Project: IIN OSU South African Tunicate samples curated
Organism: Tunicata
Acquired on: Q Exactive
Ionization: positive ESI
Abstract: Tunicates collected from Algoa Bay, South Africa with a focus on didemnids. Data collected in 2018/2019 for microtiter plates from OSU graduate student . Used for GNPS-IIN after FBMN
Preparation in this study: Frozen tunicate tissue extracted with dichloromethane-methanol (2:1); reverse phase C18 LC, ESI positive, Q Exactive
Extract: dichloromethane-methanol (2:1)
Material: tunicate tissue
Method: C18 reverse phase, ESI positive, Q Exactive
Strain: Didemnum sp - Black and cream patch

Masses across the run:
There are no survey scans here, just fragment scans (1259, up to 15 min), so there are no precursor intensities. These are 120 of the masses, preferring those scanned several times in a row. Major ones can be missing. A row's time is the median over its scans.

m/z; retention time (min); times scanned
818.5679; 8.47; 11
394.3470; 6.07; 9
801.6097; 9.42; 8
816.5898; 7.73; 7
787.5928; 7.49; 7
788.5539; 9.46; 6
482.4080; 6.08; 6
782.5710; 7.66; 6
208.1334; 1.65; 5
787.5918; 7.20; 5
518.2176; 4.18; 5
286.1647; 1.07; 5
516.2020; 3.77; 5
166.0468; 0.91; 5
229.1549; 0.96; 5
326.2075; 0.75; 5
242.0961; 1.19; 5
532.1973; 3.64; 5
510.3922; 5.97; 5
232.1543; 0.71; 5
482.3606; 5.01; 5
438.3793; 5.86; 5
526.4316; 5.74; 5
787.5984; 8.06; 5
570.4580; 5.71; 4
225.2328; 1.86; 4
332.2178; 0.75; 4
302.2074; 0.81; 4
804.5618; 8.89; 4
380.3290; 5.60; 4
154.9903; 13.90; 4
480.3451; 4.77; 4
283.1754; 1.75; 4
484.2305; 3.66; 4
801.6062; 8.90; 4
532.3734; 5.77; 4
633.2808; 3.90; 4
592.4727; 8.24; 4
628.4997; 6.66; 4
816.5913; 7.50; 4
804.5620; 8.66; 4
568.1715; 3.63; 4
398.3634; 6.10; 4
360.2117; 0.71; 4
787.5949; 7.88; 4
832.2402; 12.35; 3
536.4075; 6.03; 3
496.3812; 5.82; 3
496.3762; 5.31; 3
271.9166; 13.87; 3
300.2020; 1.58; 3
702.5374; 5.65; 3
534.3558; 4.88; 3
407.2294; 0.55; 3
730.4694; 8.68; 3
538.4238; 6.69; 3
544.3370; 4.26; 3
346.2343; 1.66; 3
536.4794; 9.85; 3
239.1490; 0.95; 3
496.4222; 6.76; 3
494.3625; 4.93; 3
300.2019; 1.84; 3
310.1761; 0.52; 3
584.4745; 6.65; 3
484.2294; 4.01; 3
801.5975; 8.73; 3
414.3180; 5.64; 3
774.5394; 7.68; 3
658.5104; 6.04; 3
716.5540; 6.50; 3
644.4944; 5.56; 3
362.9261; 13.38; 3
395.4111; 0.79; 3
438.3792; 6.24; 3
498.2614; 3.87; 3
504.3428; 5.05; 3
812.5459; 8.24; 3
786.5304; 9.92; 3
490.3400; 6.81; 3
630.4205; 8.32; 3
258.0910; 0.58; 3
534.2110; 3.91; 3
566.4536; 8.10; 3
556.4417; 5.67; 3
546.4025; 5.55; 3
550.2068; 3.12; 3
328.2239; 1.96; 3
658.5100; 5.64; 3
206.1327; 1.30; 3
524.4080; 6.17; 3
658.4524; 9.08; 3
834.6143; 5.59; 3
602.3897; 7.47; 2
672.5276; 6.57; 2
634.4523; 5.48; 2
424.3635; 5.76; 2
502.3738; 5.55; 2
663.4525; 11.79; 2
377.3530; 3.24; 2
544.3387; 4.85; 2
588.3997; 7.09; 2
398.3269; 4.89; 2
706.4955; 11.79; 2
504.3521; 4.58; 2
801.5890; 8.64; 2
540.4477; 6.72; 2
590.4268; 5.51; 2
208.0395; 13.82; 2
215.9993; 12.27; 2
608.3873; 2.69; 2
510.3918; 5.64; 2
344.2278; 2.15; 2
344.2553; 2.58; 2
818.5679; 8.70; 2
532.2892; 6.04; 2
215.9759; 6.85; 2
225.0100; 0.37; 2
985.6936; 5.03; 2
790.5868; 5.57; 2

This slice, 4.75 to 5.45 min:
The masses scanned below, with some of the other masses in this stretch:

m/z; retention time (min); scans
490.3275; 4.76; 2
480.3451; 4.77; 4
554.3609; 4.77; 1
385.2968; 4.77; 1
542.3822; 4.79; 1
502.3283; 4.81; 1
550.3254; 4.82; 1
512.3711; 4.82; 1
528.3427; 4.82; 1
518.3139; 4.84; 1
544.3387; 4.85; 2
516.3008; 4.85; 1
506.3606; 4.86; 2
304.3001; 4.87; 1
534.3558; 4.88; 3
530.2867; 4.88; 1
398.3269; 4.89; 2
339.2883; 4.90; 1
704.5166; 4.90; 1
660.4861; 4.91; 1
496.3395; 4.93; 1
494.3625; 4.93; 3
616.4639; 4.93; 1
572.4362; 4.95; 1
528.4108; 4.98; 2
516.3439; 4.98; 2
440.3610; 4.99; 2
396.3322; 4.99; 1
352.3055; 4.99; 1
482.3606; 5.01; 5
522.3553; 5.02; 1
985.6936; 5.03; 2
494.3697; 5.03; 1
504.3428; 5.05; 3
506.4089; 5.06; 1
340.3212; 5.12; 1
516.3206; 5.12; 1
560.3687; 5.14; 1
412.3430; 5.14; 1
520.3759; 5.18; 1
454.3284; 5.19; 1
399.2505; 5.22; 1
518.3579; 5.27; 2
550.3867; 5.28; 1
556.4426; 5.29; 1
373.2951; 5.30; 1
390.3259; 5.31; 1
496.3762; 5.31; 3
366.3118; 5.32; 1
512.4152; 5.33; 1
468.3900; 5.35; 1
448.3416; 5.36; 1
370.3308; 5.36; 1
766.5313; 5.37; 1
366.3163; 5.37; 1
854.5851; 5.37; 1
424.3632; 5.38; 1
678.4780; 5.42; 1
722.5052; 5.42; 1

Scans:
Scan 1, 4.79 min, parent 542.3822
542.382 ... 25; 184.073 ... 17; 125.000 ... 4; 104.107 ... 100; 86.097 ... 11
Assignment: The ion is C26H57NO8P+.
Assigned peaks:
  542.382 = C26H57NO8P+ precursor
  184.073 = C5H15NO4P+
  104.107 = C5H14NO+
  86.097 = C5H12N+

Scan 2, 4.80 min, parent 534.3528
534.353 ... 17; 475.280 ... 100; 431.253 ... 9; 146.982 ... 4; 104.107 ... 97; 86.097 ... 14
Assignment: Likely formula C25H54NO7P ([M+Na]+, ion C25H54NNaO7P+).
Assigned peaks:
  534.353 = C25H54NNaO7P+ precursor
  475.280 = C22H45NaO7P+ (C3H9N lost)
  431.253 = C20H41NaO6P+ (C5H13NO lost)
  104.107 = C5H14NO+
  86.097 = C5H12N+

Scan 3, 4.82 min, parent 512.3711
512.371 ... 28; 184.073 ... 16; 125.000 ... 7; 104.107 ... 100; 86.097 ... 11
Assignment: Comes out with scan 2, and together they fit one molecule, C25H54NO7P, as [M+Na]+ there and [M+H]+ here. That would make the ion C25H55NO7P+.
Assigned peaks:
  512.371 = C25H55NO7P+ precursor
  184.073 = C5H15NO4P+
  125.000 = C2H6O4P+
  104.107 = C5H14NO+
  86.097 = C5H12N+

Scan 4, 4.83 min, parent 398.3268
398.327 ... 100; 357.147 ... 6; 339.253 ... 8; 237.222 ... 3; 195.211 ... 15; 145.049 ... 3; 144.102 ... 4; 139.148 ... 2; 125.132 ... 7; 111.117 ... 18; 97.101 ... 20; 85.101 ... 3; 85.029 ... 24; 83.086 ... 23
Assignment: Fragments are those of a acylcarnitine. Mass fits CAR 16:1, C23H43NO4, as [M+H]+.
Assigned peaks:
  398.327 = C23H44NO4+ precursor
  339.253 = C20H35O4+ (C3H9N lost)
  237.222 = C16H29O+ (C7H15NO3 lost)
  195.211 = C14H27+
  145.049 = C6H9O4+
  144.102 = C7H14NO2+
  139.148 = C10H19+
  125.132 = C9H17+
  111.117 = C8H15+
  97.101 = C7H13+
  85.101 = C6H13+
  85.029 = C4H5O2+
  83.086 = C6H11+

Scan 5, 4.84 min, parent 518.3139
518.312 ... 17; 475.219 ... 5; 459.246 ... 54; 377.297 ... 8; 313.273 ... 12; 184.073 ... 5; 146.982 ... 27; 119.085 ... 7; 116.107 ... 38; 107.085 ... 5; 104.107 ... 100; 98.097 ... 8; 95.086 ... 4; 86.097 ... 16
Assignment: Small ions: 119.085 C9H11+, 107.085 C8H11+, 104.107 C5H14NO+, 98.097 C6H12N+, 86.097 C5H12N+.

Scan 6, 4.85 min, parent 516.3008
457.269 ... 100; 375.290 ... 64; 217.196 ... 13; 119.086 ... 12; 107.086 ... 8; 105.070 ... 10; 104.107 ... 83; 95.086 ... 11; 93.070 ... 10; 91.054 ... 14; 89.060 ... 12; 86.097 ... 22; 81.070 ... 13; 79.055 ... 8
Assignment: Small ions: 119.086 C9H11+, 107.086 C8H11+, 105.070 C8H9+, 104.107 C5H14NO+, 95.086 C7H11+, 93.070 C7H9+, 91.054 C7H7+, 89.060 C4H9O2+, 86.097 C5H12N+, 81.070 C6H9+, 79.055 C6H7+.

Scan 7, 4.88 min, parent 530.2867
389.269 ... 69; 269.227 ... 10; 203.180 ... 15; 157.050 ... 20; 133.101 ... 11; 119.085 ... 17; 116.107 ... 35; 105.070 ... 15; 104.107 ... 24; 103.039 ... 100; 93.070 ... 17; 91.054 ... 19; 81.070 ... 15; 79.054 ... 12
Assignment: Ion formula probably C26H45NO8P+.
Assigned peaks:
  389.269 = C24H37O4+ (C2H8NO4P lost)
  269.227 = C20H29+
  203.180 = C15H23+
  157.050 = C7H9O4+
  133.101 = C10H13+
  119.085 = C9H11+
  116.107 = C6H14NO+
  105.070 = C8H9+
  104.107 = C5H14NO+
  103.039 = C4H7O3+
  93.070 = C7H9+
  91.054 = C7H7+
  81.070 = C6H9+
  79.054 = C6H7+

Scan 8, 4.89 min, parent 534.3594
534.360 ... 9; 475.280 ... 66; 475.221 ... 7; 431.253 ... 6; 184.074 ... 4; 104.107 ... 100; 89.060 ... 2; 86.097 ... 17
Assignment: Small ions: 104.107 C5H14NO+, 86.097 C5H12N+.

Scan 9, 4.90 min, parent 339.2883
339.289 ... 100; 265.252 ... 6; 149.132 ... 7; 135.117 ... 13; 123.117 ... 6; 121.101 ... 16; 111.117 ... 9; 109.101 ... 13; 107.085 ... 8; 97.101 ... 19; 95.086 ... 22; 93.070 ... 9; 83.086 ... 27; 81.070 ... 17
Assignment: The ion is C21H39O3+.
Assigned peaks:
  339.289 = C21H39O3+ precursor
  265.252 = C18H33O+ (C3H6O2 lost)
  149.132 = C11H17+ (C10H22O3 lost)
  135.117 = C10H15+
  123.117 = C9H15+
  121.101 = C9H13+
  111.117 = C8H15+
  109.101 = C8H13+
  107.085 = C8H11+
  97.101 = C7H13+
  95.086 = C7H11+
  93.070 = C7H9+
  83.086 = C6H11+
  81.070 = C6H9+

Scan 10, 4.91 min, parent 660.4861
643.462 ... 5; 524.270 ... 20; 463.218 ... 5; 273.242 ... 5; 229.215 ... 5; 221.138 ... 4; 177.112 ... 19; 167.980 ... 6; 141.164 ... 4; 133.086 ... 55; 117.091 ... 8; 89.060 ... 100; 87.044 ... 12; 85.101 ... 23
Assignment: Likely formula C32H66O12 ([M+NH4]+, ion C32H70NO12+).
Chance of each structure for C32H66O12 [M+NH4]+:
  CCCCCCCCCCOCCOCCOCCOCCOCCOCCOCCOCCOCCOCCOCCO: 47%
  something else: 53%
Assigned peaks:
  643.462 = C32H67O12+ (NH3 lost)
  273.242 = C16H33O3+
  229.215 = C14H29O2+
  177.112 = C8H17O4+
  141.164 = C10H21+
  133.086 = C6H13O3+
  117.091 = C6H13O2+
  89.060 = C4H9O2+
  87.044 = C4H7O2+
  85.101 = C6H13+

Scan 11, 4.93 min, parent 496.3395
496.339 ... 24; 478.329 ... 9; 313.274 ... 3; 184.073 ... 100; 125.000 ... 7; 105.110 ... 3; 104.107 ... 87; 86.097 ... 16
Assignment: lysophosphatidylcholine; LPC 16:0; C24H50NO7P; [M+H]+. The spectrum gives chain length, not branching or attachment site.
Assigned peaks:
  496.339 = C24H51NO7P+ precursor
  478.329 = C24H49NO6P+ (H2O lost)
  184.073 = C5H15NO4P+
  125.000 = C2H6O4P+
  104.107 = C5H14NO+
  86.097 = C5H12N+

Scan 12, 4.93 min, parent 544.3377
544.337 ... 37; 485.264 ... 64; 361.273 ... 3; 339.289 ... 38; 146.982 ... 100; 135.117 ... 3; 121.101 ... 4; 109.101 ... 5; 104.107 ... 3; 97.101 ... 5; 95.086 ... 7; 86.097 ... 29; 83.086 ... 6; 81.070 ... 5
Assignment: Likely the lipid LPC 18:1 (C26H52NO7P, [M+Na]+).
Assigned peaks:
  544.337 = C26H52NNaO7P+ precursor
  485.264 = C23H43NaO7P+ (C3H9N lost)
  339.289 = C21H39O3+
  146.982 = C2H5NaO4P+
  109.101 = C8H13+
  97.101 = C7H13+
  95.086 = C7H11+
  86.097 = C5H12N+
  83.086 = C6H11+
  81.070 = C6H9+

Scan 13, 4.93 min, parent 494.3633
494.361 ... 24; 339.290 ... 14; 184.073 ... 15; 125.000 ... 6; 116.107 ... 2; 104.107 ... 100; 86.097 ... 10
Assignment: [M+H]+ of LPC O-17:1, C25H52NO6P.
Assigned peaks:
  494.361 = C25H53NO6P+ precursor
  339.290 = C21H39O3+
  184.073 = C5H15NO4P+
  125.000 = C2H6O4P+
  104.107 = C5H14NO+
  86.097 = C5H12N+

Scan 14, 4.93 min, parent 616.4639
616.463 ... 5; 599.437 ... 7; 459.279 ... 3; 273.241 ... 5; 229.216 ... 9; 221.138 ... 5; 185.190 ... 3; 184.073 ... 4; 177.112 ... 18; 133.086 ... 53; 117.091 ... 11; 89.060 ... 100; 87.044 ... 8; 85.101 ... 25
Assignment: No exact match. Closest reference: Polidocanol, CCCCCCCCCCCCOCCOCCOCCOCCOCCOCCOCCOCCOCCO ([M+NH4]+ 600.4681), shifted by +15.9949 (+O). Ion C30H66NO11+, neutral C30H62O11. The scaffold is a hypothesis.
Assigned peaks:
  616.463 = C30H66NO11+ precursor
  599.437 = C30H63O11+ (NH3 lost)
  229.216 = C14H29O2+
  221.138 = C10H21O5+
  185.190 = C12H25O+
  177.112 = C8H17O4+
  133.086 = C6H13O3+
  117.091 = C6H13O2+
  89.060 = C4H9O2+
  87.044 = C4H7O2+
  85.101 = C6H13+

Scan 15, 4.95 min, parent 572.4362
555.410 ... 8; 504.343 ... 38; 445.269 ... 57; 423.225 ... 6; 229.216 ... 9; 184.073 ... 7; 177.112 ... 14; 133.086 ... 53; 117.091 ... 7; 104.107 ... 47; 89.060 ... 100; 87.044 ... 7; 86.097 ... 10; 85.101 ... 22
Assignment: The ion is C28H62NO10+.
Assigned peaks:
  555.410 = C28H59O10+ (NH3 lost)
  229.216 = C14H29O2+
  177.112 = C8H17O4+
  133.086 = C6H13O3+
  117.091 = C6H13O2+
  89.060 = C4H9O2+
  87.044 = C4H7O2+
  85.101 = C6H13+

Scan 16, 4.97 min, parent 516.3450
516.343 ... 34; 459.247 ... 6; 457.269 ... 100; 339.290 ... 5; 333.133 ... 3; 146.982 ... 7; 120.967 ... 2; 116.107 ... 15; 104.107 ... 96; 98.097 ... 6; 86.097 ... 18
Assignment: Elutes with scan 13, and together they fit one molecule, C25H52NO6P, as [M+H]+ there and [M+Na]+ here. That would make the ion C25H52NNaO6P+.
Assigned peaks:
  516.343 = C25H52NNaO6P+ precursor
  457.269 = C22H43NaO6P+ (C3H9N lost)
  339.290 = C21H39O3+
  146.982 = C2H5NaO4P+
  116.107 = C6H14NO+
  104.107 = C5H14NO+
  98.097 = C6H12N+
  86.097 = C5H12N+

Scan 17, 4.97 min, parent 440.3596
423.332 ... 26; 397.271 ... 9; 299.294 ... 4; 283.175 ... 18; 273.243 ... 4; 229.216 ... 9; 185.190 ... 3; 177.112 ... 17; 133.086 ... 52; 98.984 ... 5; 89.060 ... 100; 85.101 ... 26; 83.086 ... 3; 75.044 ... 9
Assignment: Likely formula C22H46O7 ([M+NH4]+, ion C22H50NO7+). Class: Organooxygen compounds.
Chance of each structure for C22H46O7 [M+NH4]+:
  CCCCCCCCCCOCCOCCOCCOCCOCCOCCO: 45%
  CC(C)CCCCCCCOCCOCCOCCOCCOCCOCCO: 6%
  something else: 49%
Assigned peaks:
  423.332 = C22H47O7+ (NH3 lost)
  299.294 = C19H39O2+
  283.175 = C12H27O7+ (C10H23N lost)
  229.216 = C14H29O2+
  177.112 = C8H17O4+
  133.086 = C6H13O3+
  89.060 = C4H9O2+
  85.101 = C6H13+
  75.044 = C3H7O2+

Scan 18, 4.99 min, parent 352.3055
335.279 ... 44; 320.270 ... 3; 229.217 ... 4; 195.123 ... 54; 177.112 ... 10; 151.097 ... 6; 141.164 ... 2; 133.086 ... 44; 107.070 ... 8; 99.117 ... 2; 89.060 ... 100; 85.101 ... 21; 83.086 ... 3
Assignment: Likely formula C18H38O5 ([M+NH4]+, ion C18H42NO5+). Class: Organooxygen compounds.
Chance of each structure for C18H38O5 [M+NH4]+:
  2-[2-[2-(2-decoxyethoxy)ethoxy]ethoxy]ethanol, CCCCCCCCCCOCCOCCOCCOCCO: 37%
  2-[2-[2-[2-(8-methylnonoxy)ethoxy]ethoxy]ethoxy]ethanol, CC(C)CCCCCCCOCCOCCOCCOCCO: 5%
  something else: 58%
Assigned peaks:
  335.279 = C18H39O5+ (NH3 lost)
  195.123 = C8H19O5+ (C10H23N lost)
  151.097 = C6H15O4+
  107.070 = C4H11O3+
  85.101 = C6H13+

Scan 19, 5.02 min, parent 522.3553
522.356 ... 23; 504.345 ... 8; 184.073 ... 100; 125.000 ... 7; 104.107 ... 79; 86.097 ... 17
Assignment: Level 3: LPC 18:1 | C26H52NO7P | [M+H]+.
Assigned peaks:
  522.356 = C26H53NO7P+ precursor
  504.345 = C26H51NO6P+ (H2O lost)
  184.073 = C5H15NO4P+
  125.000 = C2H6O4P+
  104.107 = C5H14NO+
  86.097 = C5H12N+

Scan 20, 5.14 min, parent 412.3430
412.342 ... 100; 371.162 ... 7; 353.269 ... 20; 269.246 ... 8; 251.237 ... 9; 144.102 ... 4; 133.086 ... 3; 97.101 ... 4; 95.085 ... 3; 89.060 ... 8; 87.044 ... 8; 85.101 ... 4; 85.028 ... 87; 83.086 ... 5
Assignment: acylcarnitine; CAR 17:1; C24H45NO4; [M+H]+.
Assigned peaks:
  412.342 = C24H46NO4+ precursor
  353.269 = C21H37O4+ (C3H9N lost)
  269.246 = C17H33O2+ (C7H13NO2 lost)
  251.237 = C17H31O+ (C7H15NO3 lost)
  144.102 = C7H14NO2+
  97.101 = C7H13+
  87.044 = C4H7O2+
  85.101 = C6H13+
  85.028 = C4H5O2+
  83.086 = C6H11+

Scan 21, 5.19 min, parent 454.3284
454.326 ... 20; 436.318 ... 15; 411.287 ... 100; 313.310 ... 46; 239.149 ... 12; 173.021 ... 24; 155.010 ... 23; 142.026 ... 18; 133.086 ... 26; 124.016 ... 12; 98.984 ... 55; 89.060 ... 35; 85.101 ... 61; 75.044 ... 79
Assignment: The ion is C22H49NO6P+.
Assigned peaks:
  454.326 = C22H49NO6P+ precursor
  436.318 = C22H47NO5P+ (H2O lost)
  411.287 = C20H44O6P+ (C2H5N lost)
  313.310 = C20H41O2+ (C2H8NO4P lost)
  173.021 = C3H10O6P+
  155.010 = C3H8O5P+
  142.026 = C2H9NO4P+
  124.016 = C2H7NO3P+
  98.984 = H4O4P+
  85.101 = C6H13+
  75.044 = C3H7O2+

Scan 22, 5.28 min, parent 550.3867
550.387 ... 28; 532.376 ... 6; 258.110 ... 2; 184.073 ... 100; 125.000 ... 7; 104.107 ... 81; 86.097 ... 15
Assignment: Level 3: LPC 20:1 | C28H56NO7P | [M+H]+.
Assigned peaks:
  550.387 = C28H57NO7P+ precursor
  532.376 = C28H55NO6P+ (H2O lost)
  184.073 = C5H15NO4P+
  125.000 = C2H6O4P+
  104.107 = C5H14NO+
  86.097 = C5H12N+

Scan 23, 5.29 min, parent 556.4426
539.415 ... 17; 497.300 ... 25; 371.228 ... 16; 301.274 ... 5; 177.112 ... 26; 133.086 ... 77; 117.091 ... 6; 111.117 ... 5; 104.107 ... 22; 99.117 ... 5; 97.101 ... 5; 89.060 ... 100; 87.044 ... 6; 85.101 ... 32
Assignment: The ion is C28H62NO9+.
Assigned peaks:
  539.415 = C28H59O9+ (NH3 lost)
  371.228 = C16H35O9+ (C12H27N lost)
  301.274 = C18H37O3+
  177.112 = C8H17O4+
  133.086 = C6H13O3+
  117.091 = C6H13O2+
  111.117 = C8H15+
  99.117 = C7H15+
  97.101 = C7H13+
  89.060 = C4H9O2+
  87.044 = C4H7O2+
  85.101 = C6H13+

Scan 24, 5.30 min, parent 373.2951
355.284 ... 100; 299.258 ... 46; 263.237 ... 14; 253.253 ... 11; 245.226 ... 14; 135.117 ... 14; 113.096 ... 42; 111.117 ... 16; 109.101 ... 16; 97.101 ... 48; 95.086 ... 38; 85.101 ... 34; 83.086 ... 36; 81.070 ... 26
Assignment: Likely formula C21H40O5 ([M+H]+, ion C21H41O5+).
Assigned peaks:
  355.284 = C21H39O4+ (H2O lost)
  299.258 = C18H35O3+ (C3H6O2 lost)
  263.237 = C18H31O+
  253.253 = C17H33O+ (C4H8O4 lost)
  245.226 = C18H29+
  135.117 = C10H15+
  113.096 = C7H13O+
  111.117 = C8H15+
  109.101 = C8H13+
  97.101 = C7H13+
  95.086 = C7H11+
  85.101 = C6H13+
  83.086 = C6H11+
  81.070 = C6H9+

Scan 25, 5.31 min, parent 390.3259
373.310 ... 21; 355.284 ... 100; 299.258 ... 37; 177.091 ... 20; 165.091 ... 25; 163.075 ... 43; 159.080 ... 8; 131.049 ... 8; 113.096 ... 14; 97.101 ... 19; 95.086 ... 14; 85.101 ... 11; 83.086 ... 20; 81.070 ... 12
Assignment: Small ions: 97.101 C7H13+, 95.086 C7H11+, 85.101 C6H13+, 83.086 C6H11+, 81.070 C6H9+.

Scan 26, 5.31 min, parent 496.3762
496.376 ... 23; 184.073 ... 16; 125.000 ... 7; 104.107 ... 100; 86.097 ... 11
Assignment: Likely the lipid LPC O-17:0 (C25H54NO6P, [M+H]+).
Assigned peaks:
  496.376 = C25H55NO6P+ precursor
  184.073 = C5H15NO4P+
  125.000 = C2H6O4P+
  104.107 = C5H14NO+
  86.097 = C5H12N+

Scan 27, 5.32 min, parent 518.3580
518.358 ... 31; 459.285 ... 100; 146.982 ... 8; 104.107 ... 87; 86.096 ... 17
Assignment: Appears at about the same time as scan 26, and together they fit one molecule, C25H54NO6P, as [M+H]+ there and [M+Na]+ here. Likely the lipid LPC O-17:0 (C25H54NO6P, [M+Na]+).
Assigned peaks:
  518.358 = C25H54NNaO6P+ precursor
  459.285 = C22H45NaO6P+ (C3H9N lost)
  146.982 = C2H5NaO4P+
  104.107 = C5H14NO+
  86.096 = C5H12N+

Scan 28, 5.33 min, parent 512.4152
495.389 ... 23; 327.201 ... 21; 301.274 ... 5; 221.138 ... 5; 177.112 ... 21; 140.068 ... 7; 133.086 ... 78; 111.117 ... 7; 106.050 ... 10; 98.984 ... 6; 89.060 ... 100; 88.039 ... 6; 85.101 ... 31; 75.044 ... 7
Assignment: The ion is C26H58NO8+.
Assigned peaks:
  495.389 = C26H55O8+ (NH3 lost)
  327.201 = C14H31O8+ (C12H27N lost)
  221.138 = C10H21O5+
  177.112 = C8H17O4+
  133.086 = C6H13O3+
  111.117 = C8H15+
  89.060 = C4H9O2+
  85.101 = C6H13+
  75.044 = C3H7O2+

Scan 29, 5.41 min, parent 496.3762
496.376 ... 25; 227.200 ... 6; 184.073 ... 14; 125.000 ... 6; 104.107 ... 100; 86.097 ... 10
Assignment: Likely the lipid LPC O-17:0 (C25H54NO6P, [M+H]+).
Assigned peaks:
  496.376 = C25H55NO6P+ precursor
  227.200 = C14H27O2+
  184.073 = C5H15NO4P+
  125.000 = C2H6O4P+
  104.107 = C5H14NO+
  86.097 = C5H12N+

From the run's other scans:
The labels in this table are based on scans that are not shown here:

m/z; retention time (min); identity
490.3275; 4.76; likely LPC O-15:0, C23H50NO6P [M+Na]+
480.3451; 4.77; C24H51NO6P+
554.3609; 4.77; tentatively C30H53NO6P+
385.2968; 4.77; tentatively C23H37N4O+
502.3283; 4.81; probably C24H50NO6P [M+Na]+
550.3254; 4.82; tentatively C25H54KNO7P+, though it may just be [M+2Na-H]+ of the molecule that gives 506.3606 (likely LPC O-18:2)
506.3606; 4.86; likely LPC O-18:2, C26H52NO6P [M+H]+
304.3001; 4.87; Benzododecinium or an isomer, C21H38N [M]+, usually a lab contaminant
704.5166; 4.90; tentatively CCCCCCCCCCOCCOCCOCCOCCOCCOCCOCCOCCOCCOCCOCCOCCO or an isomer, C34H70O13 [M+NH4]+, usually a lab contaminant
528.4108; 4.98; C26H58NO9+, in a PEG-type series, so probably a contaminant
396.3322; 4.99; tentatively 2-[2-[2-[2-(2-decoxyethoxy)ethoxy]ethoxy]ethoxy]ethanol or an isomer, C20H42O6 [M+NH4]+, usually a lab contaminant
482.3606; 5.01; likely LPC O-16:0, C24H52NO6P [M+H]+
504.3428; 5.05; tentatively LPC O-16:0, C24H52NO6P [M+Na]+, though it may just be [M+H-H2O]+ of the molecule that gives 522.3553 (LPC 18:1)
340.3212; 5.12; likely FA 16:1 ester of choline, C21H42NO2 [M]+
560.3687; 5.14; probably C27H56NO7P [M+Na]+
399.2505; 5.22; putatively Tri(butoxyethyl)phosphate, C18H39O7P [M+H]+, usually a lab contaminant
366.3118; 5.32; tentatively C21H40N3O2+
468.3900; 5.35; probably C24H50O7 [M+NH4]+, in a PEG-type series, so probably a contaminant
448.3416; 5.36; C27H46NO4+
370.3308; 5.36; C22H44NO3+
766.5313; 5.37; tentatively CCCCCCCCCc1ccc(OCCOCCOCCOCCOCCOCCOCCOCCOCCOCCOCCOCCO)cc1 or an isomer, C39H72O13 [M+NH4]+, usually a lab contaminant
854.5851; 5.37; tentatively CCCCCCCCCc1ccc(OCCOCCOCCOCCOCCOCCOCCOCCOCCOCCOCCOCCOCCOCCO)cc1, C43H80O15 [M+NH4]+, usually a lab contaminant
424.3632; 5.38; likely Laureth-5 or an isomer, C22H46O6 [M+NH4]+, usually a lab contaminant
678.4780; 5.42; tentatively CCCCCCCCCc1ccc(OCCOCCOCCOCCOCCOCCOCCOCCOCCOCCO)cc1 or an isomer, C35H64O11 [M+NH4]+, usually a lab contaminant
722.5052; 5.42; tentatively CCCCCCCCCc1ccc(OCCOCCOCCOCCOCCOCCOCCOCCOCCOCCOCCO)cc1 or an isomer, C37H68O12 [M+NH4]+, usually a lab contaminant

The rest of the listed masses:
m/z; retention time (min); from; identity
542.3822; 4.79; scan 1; C26H57NO8P+
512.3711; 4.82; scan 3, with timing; probably [M+H]+ of the molecule that gives 534.3558 (C25H54NO7P)
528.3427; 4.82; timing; probably [M+Na]+ of the molecule that gives 506.3606 (likely LPC O-18:2)
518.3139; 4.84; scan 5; no label
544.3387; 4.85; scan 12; likely LPC 18:1, C26H52NO7P [M+Na]+
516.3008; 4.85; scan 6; no label
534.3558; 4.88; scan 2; probably C25H54NO7P [M+Na]+
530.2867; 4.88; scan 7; tentatively C26H45NO8P+
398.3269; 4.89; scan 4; CAR 16:1, C23H43NO4 [M+H]+
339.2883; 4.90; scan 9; C21H39O3+
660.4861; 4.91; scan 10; probably C32H66O12 [M+NH4]+, in a PEG-type series, so probably a contaminant
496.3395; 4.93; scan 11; LPC 16:0, C24H50NO7P [M+H]+
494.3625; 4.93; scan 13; LPC O-17:1, C25H52NO6P [M+H]+
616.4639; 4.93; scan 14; probably C30H62O11 [M+NH4]+, in a PEG-type series, so probably a contaminant
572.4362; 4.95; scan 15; C28H62NO10+, in a PEG-type series, so probably a contaminant
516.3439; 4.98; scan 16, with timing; probably [M+Na]+ of the molecule that gives 494.3625 (LPC O-17:1)
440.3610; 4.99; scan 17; probably C22H46O7 [M+NH4]+
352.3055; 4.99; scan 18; probably C18H38O5 [M+NH4]+
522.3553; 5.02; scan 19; LPC 18:1, C26H52NO7P [M+H]+
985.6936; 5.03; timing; probably [2M+Na]+ of the molecule that gives 482.3606 (likely LPC O-16:0)
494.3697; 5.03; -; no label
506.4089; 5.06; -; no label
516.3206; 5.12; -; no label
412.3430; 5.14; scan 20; CAR 17:1, C24H45NO4 [M+H]+
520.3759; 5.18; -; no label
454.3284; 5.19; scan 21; C22H49NO6P+
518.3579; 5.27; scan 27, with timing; probably [M+Na]+ of the molecule that gives 496.3762 (likely LPC O-17:0)
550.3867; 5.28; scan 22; LPC 20:1, C28H56NO7P [M+H]+
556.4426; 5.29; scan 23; C28H62NO9+, in a PEG-type series, so probably a contaminant
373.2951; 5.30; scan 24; probably C21H40O5 [M+H]+
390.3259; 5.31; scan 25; no label
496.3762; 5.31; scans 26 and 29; likely LPC O-17:0, C25H54NO6P [M+H]+
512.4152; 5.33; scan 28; C26H58NO8+, in a PEG-type series, so probably a contaminant
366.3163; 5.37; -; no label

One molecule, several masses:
- At 4.86 min, 2 masses probably come from one molecule, likely LPC O-18:2 (C26H52NO6P): 506.3606 [M+H]+ and 528.3427 [M+Na]+.
- At 4.88 min, 2 masses probably come from one molecule, C25H54NO7P: 534.3558 [M+Na]+ and 512.3711 [M+H]+.
- At 4.93 min, 2 masses probably come from one molecule, LPC O-17:1 (C25H52NO6P): 494.3625 [M+H]+ and 516.3439 [M+Na]+.
- At 5.01 min, 2 masses probably come from one molecule, likely LPC O-16:0 (C24H52NO6P): 482.3606 [M+H]+ and 985.6936 [2M+Na]+.
- At 5.31 min, 2 masses probably come from one molecule, likely LPC O-17:0 (C25H54NO6P): 496.3762 [M+H]+ and 518.3579 [M+Na]+.